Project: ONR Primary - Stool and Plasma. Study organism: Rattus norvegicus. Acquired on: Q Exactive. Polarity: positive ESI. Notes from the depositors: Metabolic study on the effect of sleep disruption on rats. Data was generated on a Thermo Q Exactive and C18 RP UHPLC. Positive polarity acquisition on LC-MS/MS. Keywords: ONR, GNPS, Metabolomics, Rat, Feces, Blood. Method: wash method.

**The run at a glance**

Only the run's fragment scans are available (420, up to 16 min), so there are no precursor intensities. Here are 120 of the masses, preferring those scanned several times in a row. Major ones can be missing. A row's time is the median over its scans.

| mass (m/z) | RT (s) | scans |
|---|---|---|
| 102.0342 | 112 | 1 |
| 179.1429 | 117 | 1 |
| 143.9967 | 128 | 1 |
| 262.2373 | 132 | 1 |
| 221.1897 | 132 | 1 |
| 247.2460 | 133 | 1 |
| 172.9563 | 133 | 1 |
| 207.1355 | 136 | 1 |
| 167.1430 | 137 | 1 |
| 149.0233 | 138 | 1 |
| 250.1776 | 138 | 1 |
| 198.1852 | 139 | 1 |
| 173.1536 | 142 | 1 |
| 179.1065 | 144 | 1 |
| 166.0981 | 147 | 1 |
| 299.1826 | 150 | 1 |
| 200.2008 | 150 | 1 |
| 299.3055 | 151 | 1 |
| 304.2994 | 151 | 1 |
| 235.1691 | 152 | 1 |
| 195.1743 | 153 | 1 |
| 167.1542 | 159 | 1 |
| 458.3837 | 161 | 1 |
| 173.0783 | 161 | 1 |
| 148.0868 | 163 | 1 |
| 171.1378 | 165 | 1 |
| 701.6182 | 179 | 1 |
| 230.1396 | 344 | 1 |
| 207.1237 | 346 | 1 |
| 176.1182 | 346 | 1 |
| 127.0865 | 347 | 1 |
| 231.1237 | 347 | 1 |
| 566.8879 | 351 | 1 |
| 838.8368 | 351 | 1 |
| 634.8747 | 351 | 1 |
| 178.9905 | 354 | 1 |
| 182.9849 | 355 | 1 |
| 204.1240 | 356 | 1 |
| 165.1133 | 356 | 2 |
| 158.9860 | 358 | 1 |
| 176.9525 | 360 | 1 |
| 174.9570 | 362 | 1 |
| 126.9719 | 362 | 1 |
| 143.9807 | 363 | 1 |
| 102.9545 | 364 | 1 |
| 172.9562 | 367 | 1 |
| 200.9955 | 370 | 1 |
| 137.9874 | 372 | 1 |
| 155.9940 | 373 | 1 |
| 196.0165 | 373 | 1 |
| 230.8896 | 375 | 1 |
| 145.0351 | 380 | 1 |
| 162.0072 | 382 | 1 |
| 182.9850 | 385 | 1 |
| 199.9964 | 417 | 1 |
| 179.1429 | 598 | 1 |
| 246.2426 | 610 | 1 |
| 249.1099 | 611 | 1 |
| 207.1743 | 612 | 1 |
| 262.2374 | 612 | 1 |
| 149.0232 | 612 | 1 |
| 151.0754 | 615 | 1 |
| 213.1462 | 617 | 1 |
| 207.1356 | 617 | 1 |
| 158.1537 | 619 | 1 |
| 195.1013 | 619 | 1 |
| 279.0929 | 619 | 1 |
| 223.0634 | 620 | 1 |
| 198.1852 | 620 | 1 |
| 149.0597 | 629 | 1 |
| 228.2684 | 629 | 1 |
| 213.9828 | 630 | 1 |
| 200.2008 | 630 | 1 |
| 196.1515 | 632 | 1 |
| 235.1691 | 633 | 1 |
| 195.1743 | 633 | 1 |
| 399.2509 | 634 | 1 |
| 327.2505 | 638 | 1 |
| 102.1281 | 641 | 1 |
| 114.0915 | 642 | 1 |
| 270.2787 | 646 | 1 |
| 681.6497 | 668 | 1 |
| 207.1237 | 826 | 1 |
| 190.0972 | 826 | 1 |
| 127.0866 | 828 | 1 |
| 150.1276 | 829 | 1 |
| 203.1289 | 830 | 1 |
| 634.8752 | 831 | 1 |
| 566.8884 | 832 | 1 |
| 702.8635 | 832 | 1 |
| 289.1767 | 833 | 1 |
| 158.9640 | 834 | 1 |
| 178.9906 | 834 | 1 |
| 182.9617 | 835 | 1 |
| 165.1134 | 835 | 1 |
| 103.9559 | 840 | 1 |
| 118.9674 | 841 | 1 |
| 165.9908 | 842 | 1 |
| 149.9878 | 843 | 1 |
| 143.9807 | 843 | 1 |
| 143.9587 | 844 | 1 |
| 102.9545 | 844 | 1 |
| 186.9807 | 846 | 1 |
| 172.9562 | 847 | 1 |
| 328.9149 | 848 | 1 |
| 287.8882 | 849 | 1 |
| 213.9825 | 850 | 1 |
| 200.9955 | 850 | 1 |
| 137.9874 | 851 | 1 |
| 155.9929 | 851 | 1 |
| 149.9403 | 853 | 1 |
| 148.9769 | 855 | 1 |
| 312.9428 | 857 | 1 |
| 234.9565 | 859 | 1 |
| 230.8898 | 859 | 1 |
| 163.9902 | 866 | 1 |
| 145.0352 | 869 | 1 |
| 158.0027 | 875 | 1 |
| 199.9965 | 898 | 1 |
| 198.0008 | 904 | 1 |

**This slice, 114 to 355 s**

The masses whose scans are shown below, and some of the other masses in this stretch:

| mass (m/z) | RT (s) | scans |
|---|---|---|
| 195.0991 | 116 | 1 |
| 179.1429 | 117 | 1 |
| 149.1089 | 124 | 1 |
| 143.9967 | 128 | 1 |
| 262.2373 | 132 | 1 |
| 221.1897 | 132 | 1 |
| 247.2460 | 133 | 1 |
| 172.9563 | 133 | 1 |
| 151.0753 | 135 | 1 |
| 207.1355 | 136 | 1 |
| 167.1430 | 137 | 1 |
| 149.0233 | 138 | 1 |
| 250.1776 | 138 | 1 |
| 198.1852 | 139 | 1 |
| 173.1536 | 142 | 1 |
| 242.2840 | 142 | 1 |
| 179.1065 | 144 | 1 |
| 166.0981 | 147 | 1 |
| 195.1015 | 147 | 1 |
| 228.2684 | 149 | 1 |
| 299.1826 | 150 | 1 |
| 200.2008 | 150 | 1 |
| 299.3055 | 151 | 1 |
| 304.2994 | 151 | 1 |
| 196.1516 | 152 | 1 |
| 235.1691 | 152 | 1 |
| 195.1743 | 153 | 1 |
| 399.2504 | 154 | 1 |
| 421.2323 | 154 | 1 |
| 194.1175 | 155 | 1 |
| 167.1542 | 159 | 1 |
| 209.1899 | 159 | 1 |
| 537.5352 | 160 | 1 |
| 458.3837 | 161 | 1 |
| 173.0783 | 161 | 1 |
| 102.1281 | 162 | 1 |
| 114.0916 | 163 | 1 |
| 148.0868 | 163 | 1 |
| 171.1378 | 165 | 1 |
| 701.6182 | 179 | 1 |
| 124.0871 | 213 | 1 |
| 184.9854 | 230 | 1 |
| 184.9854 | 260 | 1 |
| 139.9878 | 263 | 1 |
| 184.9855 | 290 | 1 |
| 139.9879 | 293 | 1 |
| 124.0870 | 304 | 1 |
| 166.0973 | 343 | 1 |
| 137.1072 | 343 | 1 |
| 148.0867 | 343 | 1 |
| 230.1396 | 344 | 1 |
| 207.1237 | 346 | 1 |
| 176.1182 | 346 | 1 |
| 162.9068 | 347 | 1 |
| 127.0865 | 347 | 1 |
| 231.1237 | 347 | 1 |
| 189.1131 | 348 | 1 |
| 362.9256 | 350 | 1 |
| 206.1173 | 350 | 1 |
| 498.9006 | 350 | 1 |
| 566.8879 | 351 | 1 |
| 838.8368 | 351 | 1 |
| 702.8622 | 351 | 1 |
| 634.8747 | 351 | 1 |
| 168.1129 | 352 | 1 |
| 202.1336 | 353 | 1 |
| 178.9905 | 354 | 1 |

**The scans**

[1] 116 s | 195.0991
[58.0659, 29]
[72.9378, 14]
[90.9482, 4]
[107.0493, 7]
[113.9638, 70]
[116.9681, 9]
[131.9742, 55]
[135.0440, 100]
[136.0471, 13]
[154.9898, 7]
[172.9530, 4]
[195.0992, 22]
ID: Unknown.

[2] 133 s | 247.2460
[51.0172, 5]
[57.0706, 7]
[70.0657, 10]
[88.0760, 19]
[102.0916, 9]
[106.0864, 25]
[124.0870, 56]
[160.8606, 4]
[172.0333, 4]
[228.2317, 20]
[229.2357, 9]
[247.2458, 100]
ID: The ion is C14H32NO2+. Likely class: Fatty Acyls. The selected precursor is its M+1 isotope peak.

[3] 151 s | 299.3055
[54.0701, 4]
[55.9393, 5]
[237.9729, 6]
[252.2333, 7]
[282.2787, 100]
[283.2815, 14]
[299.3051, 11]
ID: [M+H]+ of C18H38N2O; probably N-(4-aminobutyl)tetradecanamide, CCCCCCCCCCCCCC(=O)NCCCCN or a near isomer.
Structure candidates for C18H38N2O [M+H]+, most likely first: N-(2-aminoethyl)hexadecanamide, CCCCCCCCCCCCCCCC(=O)NCCN: 5%; N-(4-aminobutyl)tetradecanamide, CCCCCCCCCCCCCC(=O)NCCCCN: 5%; not listed: 90%
Peak formulas, by exact mass: m/z 282.2787 C18H36NO+ loss of NH3; m/z 299.3051 precursor

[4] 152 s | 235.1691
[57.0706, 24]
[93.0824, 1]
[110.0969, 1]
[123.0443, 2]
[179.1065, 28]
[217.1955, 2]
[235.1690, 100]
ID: Tentatively 3,5-Ditert-butyl-4-hydroxybenzaldehyde, CC(C)(C)c1cc(C=O)cc(C(C)(C)C)c1O or a related isomer (C15H22O2, [M+H]+).
Structure candidates for C15H22O2 [M+H]+, most likely first: 3,5-Ditert-butyl-4-hydroxybenzaldehyde, CC(C)(C)c1cc(C=O)cc(C(C)(C)C)c1O: 44%; 3,5-Di-tert-butylsalicylaldehyde, CC(C)(C)c1cc(C=O)c(O)c(C(C)(C)C)c1: 6%; not listed: 50%
Peak formulas, by exact mass: m/z 57.0706 C4H9+ loss of C11H14O2; m/z 123.0443 C7H7O2+ loss of C8H16; m/z 179.1065 C11H15O2+ loss of C4H8; m/z 235.1690 precursor

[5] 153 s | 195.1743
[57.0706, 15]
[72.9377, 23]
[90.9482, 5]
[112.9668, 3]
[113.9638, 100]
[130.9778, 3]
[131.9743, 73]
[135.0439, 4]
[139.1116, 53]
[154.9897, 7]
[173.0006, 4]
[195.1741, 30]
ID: The ion is C13H23O+. This scan alone may not settle the call. Much of the strong signal is not assigned to this ion.

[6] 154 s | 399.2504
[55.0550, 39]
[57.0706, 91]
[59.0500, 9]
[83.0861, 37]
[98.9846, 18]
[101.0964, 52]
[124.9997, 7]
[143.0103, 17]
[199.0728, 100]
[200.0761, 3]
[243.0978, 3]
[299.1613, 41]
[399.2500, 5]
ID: Tentatively Tri(butoxyethyl)phosphate, CCCCOCCOP(=O)(OCCOCCCC)OCCOCCCC (C18H39O7P, [M+H]+).
Structure candidates for C18H39O7P [M+H]+, most likely first: Tri(butoxyethyl)phosphate, CCCCOCCOP(=O)(OCCOCCCC)OCCOCCCC: 57%; not listed: 43%
Peak formulas, by exact mass: m/z 55.0550 C4H7+; m/z 57.0706 C4H9+; m/z 59.0500 C3H7O+; m/z 83.0861 C6H11+; m/z 98.9846 H4O4P+; m/z 101.0964 C6H13O+; m/z 124.9997 C2H6O4P+; m/z 143.0103 C2H8O5P+; m/z 199.0728 C6H16O5P+; m/z 299.1613 C12H28O6P+ loss of C6H12O; m/z 399.2500 precursor

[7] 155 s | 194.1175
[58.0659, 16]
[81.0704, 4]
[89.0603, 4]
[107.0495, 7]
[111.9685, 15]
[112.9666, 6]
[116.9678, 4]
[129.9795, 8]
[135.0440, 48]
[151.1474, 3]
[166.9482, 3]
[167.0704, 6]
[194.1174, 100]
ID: Tentatively (4-carboxyphenyl)methyl-trimethylazanium, C[N+](C)(C)Cc1ccc(C(=O)O)cc1 or a related isomer (C11H16NO2, [M]+).
Structure candidates for C11H16NO2 [M]+, most likely first: (4-carboxyphenyl)methyl-trimethylazanium, C[N+](C)(C)Cc1ccc(C(=O)O)cc1: 34%; (3-carboxyphenyl)methyl-trimethylazanium, C[N+](C)(C)Cc1cccc(C(=O)O)c1: 6%; not listed: 60%
Peak formulas, by exact mass: m/z 58.0659 C3H8N+ loss of C8H8O2; m/z 81.0704 C6H9+ loss of C5H7NO2; m/z 107.0495 C7H7O+ loss of C4H9NO; m/z 135.0440 C8H7O2+ loss of C3H9N; m/z 194.1174 precursor

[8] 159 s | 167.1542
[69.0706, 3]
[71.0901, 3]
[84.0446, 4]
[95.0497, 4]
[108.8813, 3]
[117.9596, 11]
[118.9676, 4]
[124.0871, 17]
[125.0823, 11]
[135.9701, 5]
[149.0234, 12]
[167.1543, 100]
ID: Not annotated.

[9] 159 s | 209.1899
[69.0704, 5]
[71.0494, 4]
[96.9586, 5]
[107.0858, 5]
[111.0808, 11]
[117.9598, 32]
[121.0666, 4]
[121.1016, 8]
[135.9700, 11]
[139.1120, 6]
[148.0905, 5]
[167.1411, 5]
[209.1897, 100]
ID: Best ion formula, uncertain: C14H25O+.

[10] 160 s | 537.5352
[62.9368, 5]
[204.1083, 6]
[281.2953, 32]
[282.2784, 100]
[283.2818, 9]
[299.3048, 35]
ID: The ion is C34H69N2O2+.

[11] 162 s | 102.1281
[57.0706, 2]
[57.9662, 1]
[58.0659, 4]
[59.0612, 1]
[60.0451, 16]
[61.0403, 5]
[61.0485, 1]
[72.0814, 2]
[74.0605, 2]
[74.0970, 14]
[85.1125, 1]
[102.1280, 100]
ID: The ion is C6H16N+.

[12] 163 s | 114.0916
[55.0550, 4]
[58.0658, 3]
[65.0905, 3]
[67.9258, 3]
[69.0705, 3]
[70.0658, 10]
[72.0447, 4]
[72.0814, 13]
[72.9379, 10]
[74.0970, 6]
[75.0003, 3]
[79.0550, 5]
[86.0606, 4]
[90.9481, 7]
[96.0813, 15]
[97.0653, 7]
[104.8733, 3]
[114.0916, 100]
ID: C6H12NO+; most likely C6H11NO as [M+H]+. No structure assigned.
Structure candidates for C6H11NO [M+H]+, most likely first: 3-iminohexan-2-one, CCCC(=N)C(C)=O: 8%; 2-Acetylpyrrolidine, CC(=O)C1CCCN1: 5%; 5-iminohexan-2-one, CC(=N)CCC(C)=O: 3%; not listed: 84%
Peak formulas, by exact mass: m/z 55.0550 C4H7+ loss of C2H5NO; m/z 58.0658 C3H8N+ loss of C3H4O; m/z 69.0705 C5H9+ loss of CH3NO; m/z 70.0658 C4H8N+ loss of C2H4O; m/z 72.0447 C3H6NO+ loss of C3H6; m/z 72.0814 C4H10N+ loss of C2H2O; m/z 79.0550 C6H7+ loss of H2O + NH3; m/z 86.0606 C4H8NO+ loss of C2H4; m/z 96.0813 C6H10N+ loss of H2O; m/z 97.0653 C6H9O+ loss of NH3; m/z 114.0916 precursor

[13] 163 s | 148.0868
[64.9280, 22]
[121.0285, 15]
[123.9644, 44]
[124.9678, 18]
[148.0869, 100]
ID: Best ion formula, uncertain: C8H10N3+.

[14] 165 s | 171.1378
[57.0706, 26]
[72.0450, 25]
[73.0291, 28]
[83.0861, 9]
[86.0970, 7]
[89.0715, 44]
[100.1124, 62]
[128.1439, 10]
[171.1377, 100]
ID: Unassigned.

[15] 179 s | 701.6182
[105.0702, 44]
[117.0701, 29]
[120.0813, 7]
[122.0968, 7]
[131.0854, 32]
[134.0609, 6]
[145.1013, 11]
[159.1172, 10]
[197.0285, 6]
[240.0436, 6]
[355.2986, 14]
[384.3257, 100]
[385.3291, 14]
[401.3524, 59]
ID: Best ion formula, uncertain: C44H81N2O4+. Likely class: Fatty Acyls.
Structure candidates for C44H80N2O4 [M+H]+, most likely first: CCCCCCC(O)CCCCCCCCCCC(=O)NCc1cccc(CNC(=O)CCCCCCCCCCC(O)CCCCCC)c1: 43%; not listed: 57%
Peak formulas, by exact mass: m/z 105.0702 C8H9+; m/z 117.0701 C9H9+; m/z 120.0813 C8H10N+; m/z 122.0968 C8H12N+; m/z 131.0854 C10H11+; m/z 134.0609 C8H8NO+; m/z 145.1013 C11H13+; m/z 159.1172 C12H15+; m/z 384.3257 C26H42NO+; m/z 401.3524 C26H45N2O+

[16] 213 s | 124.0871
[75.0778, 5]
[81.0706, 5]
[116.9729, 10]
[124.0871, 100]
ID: Best ion formula, uncertain: C6H10N3+.

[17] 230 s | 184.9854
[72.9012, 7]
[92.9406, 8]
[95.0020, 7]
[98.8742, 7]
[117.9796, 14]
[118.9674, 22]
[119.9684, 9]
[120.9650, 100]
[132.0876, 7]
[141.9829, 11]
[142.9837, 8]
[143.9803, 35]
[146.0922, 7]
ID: Reads as inorganic or metal-containing ion.

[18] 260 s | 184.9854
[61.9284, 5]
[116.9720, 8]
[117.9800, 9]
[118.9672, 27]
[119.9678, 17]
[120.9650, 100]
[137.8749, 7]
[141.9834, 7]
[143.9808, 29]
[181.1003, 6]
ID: Reads as inorganic or metal-containing ion.

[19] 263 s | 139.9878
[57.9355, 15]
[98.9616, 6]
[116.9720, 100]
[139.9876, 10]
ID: Reads as inorganic or metal-containing ion.

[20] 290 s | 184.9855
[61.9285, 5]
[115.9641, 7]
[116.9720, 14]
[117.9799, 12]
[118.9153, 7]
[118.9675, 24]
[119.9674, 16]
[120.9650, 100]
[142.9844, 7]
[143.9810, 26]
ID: Reads as inorganic or metal-containing ion.

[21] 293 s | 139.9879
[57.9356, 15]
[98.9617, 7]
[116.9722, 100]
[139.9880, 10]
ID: Reads as inorganic or metal-containing ion.

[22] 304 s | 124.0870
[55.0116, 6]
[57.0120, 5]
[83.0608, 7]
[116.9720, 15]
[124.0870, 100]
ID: Best ion formula, uncertain: C6H10N3+.

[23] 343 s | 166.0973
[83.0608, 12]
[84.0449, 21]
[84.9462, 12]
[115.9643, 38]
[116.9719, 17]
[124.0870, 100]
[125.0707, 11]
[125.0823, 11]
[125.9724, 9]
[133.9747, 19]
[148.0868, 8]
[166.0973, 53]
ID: C8H12N3O+; most likely C8H11N3O as [M+H]+. No structure assigned. This scan alone may not settle the call.
Peak formulas, by exact mass: m/z 83.0608 C4H7N2+ loss of C4H5NO; m/z 84.0449 C4H6NO+ loss of C4H6N2; m/z 124.0870 C6H10N3+ loss of C2H2O; m/z 125.0707 C6H9N2O+ loss of C2H3N; m/z 148.0868 C8H10N3+ loss of H2O; m/z 166.0973 precursor

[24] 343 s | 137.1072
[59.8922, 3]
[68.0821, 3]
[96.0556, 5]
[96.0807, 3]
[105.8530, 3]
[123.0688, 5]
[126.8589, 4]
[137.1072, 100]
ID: Best ion formula, uncertain: C8H13N2+.

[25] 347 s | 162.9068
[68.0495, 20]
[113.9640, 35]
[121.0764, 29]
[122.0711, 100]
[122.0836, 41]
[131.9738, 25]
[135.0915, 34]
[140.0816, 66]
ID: Unassigned.

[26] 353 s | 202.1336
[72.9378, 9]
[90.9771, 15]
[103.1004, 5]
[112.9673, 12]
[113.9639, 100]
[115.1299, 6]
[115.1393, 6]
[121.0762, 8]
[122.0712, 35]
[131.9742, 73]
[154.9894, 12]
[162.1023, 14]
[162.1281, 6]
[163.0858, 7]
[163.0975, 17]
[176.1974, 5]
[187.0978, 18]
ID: The ion is C12H16N3+. This scan alone may not settle the call. Much of the strong signal is not assigned to this ion.

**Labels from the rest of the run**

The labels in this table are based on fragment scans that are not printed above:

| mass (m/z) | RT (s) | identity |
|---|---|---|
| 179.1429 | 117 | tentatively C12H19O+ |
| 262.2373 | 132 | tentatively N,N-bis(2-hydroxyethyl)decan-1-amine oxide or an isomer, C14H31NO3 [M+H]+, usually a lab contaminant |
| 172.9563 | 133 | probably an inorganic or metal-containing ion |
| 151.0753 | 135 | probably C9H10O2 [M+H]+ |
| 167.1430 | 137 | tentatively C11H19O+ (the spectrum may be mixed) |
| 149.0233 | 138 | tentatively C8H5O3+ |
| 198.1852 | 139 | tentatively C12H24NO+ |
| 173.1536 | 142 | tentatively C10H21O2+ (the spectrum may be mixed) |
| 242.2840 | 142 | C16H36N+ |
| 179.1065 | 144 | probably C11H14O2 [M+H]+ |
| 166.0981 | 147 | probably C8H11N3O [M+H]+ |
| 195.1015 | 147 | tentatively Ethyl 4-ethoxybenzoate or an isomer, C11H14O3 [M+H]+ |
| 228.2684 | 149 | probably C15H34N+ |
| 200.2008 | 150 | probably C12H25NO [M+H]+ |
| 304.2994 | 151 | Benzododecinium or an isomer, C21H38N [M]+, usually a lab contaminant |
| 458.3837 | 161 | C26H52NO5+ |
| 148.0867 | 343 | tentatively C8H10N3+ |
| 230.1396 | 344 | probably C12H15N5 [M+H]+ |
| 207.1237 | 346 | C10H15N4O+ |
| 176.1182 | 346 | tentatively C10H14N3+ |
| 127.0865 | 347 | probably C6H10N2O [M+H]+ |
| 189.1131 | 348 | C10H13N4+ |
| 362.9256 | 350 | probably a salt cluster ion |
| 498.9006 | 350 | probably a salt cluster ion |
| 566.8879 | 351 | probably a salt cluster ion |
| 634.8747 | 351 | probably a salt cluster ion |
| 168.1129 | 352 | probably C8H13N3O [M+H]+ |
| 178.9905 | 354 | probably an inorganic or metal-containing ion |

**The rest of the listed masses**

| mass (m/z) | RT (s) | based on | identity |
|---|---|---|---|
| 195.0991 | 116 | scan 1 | unlabelled |
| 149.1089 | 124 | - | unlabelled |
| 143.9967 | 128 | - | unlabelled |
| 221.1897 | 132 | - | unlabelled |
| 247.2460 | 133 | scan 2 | perhaps an isotope peak of C14H32NO2+ |
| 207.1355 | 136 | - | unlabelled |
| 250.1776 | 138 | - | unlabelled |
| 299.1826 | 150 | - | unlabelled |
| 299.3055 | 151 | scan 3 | likely N-(4-aminobutyl)tetradecanamide or an isomer, C18H38N2O [M+H]+ |
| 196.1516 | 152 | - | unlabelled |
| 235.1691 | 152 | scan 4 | tentatively 3,5-Ditert-butyl-4-hydroxybenzaldehyde or an isomer, C15H22O2 [M+H]+, usually a lab contaminant |
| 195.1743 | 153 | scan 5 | probably C13H23O+ (the spectrum may be mixed) |
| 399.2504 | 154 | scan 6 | tentatively Tri(butoxyethyl)phosphate, C18H39O7P [M+H]+, usually a lab contaminant |
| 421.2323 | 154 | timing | probably [M+Na]+ of the molecule that gives 399.2504 (tentatively Tri(butoxyethyl)phosphate), usually a lab contaminant |
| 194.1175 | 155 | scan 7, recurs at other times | tentatively (4-carboxyphenyl)methyl-trimethylazanium or an isomer, C11H16NO2 [M]+, usually a lab contaminant (perhaps background, or a peak's tail) |
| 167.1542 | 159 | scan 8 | unlabelled |
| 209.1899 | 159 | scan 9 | tentatively C14H25O+ |
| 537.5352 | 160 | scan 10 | probably C34H69N2O2+ |
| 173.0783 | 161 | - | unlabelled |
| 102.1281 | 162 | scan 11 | probably C6H16N+ |
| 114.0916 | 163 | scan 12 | probably C6H11NO [M+H]+ |
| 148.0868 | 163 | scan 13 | tentatively C8H10N3+ |
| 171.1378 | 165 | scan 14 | unlabelled |
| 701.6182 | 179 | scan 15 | tentatively C44H81N2O4+ |
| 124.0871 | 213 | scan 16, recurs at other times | tentatively C6H10N3+ (perhaps background, or a peak's tail) |
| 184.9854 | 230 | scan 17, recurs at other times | probably an inorganic or metal-containing ion (perhaps background, or a peak's tail) |
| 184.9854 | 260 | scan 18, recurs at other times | probably an inorganic or metal-containing ion (perhaps background, or a peak's tail) |
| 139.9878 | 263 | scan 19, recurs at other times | probably an inorganic or metal-containing ion (perhaps background, or a peak's tail) |
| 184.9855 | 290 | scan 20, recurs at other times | probably an inorganic or metal-containing ion (perhaps background, or a peak's tail) |
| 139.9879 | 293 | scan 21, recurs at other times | probably an inorganic or metal-containing ion (perhaps background, or a peak's tail) |
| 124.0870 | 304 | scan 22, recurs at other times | tentatively C6H10N3+ (perhaps background, or a peak's tail) |
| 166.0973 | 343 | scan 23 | probably C8H11N3O [M+H]+ |
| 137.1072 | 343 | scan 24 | tentatively C8H13N2+ |
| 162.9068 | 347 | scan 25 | unlabelled |
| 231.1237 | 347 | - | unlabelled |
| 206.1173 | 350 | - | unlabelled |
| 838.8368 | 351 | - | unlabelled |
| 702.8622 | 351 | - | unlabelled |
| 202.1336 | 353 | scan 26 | probably C12H16N3+ (the spectrum may be mixed) |

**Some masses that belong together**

- At 154 s, 2 masses probably come from one molecule, tentatively Tri(butoxyethyl)phosphate (C18H39O7P), usually a lab contaminant: 399.2504 [M+H]+ and 421.2323 [M+Na]+.